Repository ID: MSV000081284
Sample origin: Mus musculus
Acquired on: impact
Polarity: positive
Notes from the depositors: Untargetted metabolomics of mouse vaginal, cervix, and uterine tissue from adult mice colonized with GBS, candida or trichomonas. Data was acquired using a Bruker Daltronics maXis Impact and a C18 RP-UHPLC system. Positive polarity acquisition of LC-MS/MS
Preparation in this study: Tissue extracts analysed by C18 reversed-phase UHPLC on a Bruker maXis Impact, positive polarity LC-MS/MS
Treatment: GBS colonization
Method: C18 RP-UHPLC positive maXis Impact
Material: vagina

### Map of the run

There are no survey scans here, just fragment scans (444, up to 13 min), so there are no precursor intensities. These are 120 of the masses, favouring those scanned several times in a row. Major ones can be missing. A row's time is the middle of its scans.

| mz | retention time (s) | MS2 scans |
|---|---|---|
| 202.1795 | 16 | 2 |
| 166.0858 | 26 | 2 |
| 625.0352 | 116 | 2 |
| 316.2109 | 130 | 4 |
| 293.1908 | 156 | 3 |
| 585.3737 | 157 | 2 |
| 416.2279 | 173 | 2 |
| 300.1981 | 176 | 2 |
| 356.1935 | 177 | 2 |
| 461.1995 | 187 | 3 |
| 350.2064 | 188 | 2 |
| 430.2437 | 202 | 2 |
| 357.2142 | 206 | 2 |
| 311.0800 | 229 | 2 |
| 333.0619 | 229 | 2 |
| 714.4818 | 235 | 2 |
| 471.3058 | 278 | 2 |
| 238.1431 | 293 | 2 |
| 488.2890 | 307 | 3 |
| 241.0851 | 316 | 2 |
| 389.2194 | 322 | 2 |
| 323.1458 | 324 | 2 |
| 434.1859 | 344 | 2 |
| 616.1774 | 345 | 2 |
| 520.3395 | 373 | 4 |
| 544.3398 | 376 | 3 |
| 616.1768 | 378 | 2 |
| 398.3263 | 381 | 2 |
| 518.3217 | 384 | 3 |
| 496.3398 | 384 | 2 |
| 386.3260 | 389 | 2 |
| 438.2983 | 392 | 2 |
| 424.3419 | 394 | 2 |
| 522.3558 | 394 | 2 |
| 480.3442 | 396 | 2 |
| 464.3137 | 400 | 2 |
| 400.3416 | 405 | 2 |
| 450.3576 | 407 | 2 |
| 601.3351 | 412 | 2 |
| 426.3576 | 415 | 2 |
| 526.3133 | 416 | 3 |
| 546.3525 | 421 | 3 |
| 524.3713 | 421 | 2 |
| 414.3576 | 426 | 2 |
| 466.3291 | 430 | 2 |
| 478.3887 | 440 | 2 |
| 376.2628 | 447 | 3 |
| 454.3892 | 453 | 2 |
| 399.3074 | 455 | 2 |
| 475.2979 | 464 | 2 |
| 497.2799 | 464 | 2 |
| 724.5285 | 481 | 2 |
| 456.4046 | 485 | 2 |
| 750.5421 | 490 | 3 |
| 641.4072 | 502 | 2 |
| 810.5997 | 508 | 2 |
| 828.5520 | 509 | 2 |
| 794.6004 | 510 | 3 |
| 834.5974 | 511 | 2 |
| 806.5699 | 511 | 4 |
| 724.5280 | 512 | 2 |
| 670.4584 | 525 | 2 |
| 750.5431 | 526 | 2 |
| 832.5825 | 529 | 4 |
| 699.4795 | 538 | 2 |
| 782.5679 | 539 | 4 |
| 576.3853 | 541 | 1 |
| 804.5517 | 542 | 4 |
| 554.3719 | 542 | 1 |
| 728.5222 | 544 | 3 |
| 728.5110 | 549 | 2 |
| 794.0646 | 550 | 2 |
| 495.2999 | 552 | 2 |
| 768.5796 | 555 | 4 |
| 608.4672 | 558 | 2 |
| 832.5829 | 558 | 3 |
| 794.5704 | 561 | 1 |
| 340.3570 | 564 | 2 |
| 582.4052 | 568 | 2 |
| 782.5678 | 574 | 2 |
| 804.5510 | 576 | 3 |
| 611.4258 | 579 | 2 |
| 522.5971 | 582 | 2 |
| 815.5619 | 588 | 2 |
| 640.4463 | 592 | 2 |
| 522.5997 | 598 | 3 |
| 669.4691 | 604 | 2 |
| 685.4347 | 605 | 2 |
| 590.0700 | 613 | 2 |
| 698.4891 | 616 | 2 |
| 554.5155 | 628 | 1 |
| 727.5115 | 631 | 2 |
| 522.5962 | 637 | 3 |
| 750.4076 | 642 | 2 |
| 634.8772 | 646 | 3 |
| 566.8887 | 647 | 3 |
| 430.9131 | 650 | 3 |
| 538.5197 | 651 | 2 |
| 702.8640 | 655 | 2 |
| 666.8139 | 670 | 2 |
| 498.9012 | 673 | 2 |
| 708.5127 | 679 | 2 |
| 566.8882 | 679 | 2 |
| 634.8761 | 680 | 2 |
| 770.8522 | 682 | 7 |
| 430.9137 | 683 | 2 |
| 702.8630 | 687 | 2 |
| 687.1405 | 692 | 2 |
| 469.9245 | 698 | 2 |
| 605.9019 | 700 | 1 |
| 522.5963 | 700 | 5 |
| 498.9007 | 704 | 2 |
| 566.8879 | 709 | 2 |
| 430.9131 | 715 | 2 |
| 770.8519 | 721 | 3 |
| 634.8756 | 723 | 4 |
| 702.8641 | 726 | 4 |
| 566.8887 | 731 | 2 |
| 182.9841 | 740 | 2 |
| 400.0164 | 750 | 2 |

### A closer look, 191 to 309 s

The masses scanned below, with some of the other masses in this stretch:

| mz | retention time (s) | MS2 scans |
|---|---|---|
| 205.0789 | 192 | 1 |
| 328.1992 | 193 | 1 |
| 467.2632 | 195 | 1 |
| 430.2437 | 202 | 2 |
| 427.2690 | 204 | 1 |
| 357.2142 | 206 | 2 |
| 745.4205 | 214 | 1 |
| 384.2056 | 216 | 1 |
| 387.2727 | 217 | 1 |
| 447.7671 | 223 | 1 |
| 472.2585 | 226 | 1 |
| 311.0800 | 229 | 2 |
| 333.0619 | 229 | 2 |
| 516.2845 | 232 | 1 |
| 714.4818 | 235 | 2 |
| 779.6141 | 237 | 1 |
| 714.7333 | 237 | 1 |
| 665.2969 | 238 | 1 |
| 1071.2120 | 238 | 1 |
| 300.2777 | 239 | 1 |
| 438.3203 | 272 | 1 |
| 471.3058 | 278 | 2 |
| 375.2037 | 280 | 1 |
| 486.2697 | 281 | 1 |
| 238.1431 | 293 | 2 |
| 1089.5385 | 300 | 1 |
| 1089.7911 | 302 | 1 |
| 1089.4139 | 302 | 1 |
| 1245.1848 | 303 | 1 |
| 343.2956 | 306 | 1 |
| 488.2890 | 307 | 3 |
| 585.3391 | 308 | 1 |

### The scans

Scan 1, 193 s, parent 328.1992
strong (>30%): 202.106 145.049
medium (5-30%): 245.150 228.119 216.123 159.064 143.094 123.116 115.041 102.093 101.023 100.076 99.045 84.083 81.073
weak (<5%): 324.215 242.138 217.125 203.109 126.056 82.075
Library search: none. No confident formula. Small ions: 123.116 C9H15+, 101.023 C4H5O3+, 100.076 C5H10NO+.

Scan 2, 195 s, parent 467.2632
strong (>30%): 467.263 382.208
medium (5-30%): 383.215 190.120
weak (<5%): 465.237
Tentative composition C24H36N4NaO4+. (p = 0.56).
Structure candidates for C24H36N4O4 [M+Na]+, most likely first:
CCCNC(=O)N(C)CC1Oc2ncc(C3=CCCC3)cc2C(=O)N(C(C)CO)CC1C: 0.07
CC(C)NC(=O)N1CCC(CC(=O)O)C(CCN2CC3CC(C2)c2cccc(=O)n2C3)C1: 0.04
something else: 0.89
Peak assignments:
467.263: precursor
382.208: C20H29N3NaO3+

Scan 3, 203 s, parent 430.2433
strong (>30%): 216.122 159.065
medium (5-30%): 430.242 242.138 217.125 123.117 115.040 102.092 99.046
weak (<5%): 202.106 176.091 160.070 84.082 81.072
Likely COC(=O)CCC(=O)OCCN1C(C)(C)CC(OC(=O)CCC(=O)OC)CC1(C)C (C21H35NO8, [M+H]+). (p = 0.78). Class: Carboxylic acids and derivatives.
Structure candidates for C21H35NO8 [M+H]+, most likely first:
COC(=O)CCC(=O)OCCN1C(C)(C)CC(OC(=O)CCC(=O)OC)CC1(C)C: 0.78
something else: 0.22
Peak assignments:
430.242: precursor
242.138: C12H20NO4+
216.122: C10H18NO4+
159.065: C7H11O4+ from *CCOC(=O)CCC(=O)OC
123.117: C9H15+
115.040: C5H7O3+ from *C(=O)CCC(=O)OC

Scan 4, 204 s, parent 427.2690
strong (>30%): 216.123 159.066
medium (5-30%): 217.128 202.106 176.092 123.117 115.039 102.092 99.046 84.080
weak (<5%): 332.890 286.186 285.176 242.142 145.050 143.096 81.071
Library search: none. No confident formula. Small ions: 123.117 C9H15+, 115.039 C5H7O3+, 102.092 C5H12NO+, 84.080 C5H10N+.

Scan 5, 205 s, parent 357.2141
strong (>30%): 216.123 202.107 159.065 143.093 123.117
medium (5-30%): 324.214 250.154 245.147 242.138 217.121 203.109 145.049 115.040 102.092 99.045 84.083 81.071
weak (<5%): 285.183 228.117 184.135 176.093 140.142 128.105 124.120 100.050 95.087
Reads as magnesium adduct ion (MgC17H34N2O2Cl+). (p = 0.51)

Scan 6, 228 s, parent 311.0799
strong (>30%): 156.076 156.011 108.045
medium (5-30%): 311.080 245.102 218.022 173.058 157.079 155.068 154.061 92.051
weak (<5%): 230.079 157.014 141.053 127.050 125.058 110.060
Likely Sulfadimethoxine, COc1cc(NS(=O)(=O)c2ccc(N)cc2)nc(OC)n1 (C12H14N4O4S, [M+H]+). (p = 0.79). Class: Benzene and substituted derivatives.
Structure candidates for C12H14N4O4S [M+H]+, most likely first:
Sulfadimethoxine, COc1cc(NS(=O)(=O)c2ccc(N)cc2)nc(OC)n1: 0.79
sulphamoprine, COc1cc(OC)nc(NS(=O)(=O)c2ccc(N)cc2)n1: 0.09
Sulfadoxine, COc1ncnc(NS(=O)(=O)c2ccc(N)cc2)c1OC: 0.05
something else: 0.07
Peak assignments:
311.080: precursor
245.102: C12H13N4O2+
218.022: C6H8N3O4S+ from *S(=O)(=O)Nc1cc(OC)nc(OC)n1
156.076: C6H10N3O2+ from *Nc1cc(OC)nc(OC)n1
156.011: C6H6NO2S+ from *S(=O)(=O)c1ccc(N)cc1
154.061: C6H8N3O2+ from *Nc1cc(OC)nc(OC)n1
108.045: C6H6NO+

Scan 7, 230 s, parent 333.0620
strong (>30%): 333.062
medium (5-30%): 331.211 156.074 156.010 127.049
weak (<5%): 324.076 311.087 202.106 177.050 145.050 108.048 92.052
Appears at about the same time as scan 6, and together they fit one molecule, C12H14N4O4S, as [M+H]+ there and [M+Na]+ here. The ion is then C12H14N4NaO4S+.

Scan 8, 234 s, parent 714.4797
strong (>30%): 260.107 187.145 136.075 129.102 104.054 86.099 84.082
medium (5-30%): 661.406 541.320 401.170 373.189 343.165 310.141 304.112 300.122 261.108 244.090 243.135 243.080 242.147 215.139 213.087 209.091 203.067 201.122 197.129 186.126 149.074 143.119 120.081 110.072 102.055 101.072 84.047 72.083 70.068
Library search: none. No confident formula. Small ions: 120.081 C8H10N+, 102.055 C4H8NO2+, 101.072 C4H9N2O+. Often a marker: 120.081 (phenylalanine immonium); isomers are possible.

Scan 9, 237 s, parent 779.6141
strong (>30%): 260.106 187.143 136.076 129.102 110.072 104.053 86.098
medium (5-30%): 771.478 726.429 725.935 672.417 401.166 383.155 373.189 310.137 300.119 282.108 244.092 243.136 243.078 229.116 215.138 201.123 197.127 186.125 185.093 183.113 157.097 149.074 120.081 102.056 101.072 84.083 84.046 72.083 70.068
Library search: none. No confident formula. Small ions: 157.097 C7H13N2O2+, 120.081 C8H10N+. Often a marker: 120.081 (phenylalanine immonium); isomers are possible.

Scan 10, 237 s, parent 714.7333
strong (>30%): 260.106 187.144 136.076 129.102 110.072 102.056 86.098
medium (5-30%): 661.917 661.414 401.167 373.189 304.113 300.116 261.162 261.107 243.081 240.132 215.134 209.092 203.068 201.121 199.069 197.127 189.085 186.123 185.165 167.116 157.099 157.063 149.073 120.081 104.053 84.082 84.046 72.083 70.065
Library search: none. No confident formula. Small ions: 136.076 C8H10NO+, 129.102 C6H13N2O+, 120.081 C8H10N+, 70.065 C4H8N+. Often a marker: 136.076 (tyrosine immonium); isomers are possible.

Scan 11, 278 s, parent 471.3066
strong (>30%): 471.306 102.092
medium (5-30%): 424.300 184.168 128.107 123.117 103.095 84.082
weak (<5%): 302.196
C24H43N2O7+; most likely C24H42N2O7 as [M+H]+. No structure assigned. (p = 0.80).
Peak assignments:
471.306: precursor
128.107: C7H14NO+
123.117: C9H15+
102.092: C5H12NO+

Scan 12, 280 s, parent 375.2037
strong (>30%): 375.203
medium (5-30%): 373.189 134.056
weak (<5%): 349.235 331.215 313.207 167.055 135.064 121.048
The ion is C22H28N2NaO2+. This ion alone may not settle the call.

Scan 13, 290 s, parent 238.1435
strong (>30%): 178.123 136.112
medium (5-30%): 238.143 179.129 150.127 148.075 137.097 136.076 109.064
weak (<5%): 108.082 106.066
C13H20NO3+; most likely C13H19NO3 as [M+H]+. No structure assigned. (p = 0.85).
Peak assignments:
238.143: precursor
178.123: C11H16NO+
148.075: C9H10NO+
137.097: C9H13O+
136.112: C9H14N+
136.076: C8H10NO+
108.082: C7H10N+
106.066: C7H8N+

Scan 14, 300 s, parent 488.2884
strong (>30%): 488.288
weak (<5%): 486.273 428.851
Tentative composition C28H39N3NaO3+. This scan alone may not settle the call.

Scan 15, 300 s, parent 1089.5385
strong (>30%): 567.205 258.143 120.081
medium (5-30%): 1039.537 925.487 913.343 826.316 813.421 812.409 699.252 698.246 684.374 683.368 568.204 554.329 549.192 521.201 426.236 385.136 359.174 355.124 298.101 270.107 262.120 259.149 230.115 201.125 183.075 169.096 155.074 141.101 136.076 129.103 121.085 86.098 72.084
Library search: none. No confident formula. Small ions: 136.076 C8H10NO+, 120.081 C8H10N+. Often a marker: 120.081 (phenylalanine immonium); isomers are possible.

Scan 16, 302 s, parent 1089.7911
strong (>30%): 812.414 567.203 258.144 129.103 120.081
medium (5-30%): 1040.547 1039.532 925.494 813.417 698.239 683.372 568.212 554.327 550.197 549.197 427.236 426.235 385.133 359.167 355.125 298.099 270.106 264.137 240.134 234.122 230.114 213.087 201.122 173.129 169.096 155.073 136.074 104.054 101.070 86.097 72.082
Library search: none. No confident formula. Small ions: 129.103 C6H13N2O+, 120.081 C8H10N+, 101.070 C4H9N2O+, 86.097 C5H12N+. Often a marker: 120.081 (phenylalanine immonium), 86.097 (leucine or isoleucine immonium); isomers are possible.

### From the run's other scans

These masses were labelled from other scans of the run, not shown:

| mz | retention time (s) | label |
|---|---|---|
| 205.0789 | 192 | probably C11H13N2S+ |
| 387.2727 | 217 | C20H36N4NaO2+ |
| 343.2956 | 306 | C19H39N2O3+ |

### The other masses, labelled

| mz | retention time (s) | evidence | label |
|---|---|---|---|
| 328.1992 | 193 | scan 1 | unknown |
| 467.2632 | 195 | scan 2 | tentatively C24H36N4NaO4+ |
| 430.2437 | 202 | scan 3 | likely COC(=O)CCC(=O)OCCN1C(C)(C)CC(OC(=O)CCC(=O)OC)CC1(C)C, C21H35NO8 [M+H]+, usually a lab contaminant |
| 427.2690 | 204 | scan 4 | unknown |
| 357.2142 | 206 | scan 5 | probably a magnesium adduct ion |
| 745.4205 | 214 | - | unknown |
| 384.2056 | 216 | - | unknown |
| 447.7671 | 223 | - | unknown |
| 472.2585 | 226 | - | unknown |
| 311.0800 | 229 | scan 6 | likely Sulfadimethoxine, C12H14N4O4S [M+H]+, often an added standard |
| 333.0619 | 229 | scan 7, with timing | probably [M+Na]+ of the molecule that gives 311.0800 (likely Sulfadimethoxine), often an added standard |
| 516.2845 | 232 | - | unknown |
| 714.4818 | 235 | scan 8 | unknown |
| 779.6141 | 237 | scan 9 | unknown |
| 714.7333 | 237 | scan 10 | unknown |
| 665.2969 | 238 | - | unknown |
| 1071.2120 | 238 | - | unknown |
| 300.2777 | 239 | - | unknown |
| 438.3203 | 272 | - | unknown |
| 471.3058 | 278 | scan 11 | probably C24H42N2O7 [M+H]+ |
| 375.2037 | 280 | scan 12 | probably C22H28N2NaO2+ |
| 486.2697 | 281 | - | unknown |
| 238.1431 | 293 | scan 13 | probably C13H19NO3 [M+H]+ |
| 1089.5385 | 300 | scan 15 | unknown |
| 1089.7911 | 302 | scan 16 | unknown |
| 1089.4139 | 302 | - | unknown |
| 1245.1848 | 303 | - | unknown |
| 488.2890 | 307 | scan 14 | tentatively C28H39N3NaO3+ |
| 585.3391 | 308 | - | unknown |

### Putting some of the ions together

- At 229 s, 2 masses probably come from one molecule, likely Sulfadimethoxine (C12H14N4O4S), often an added standard: 311.0800 [M+H]+ and 333.0619 [M+Na]+.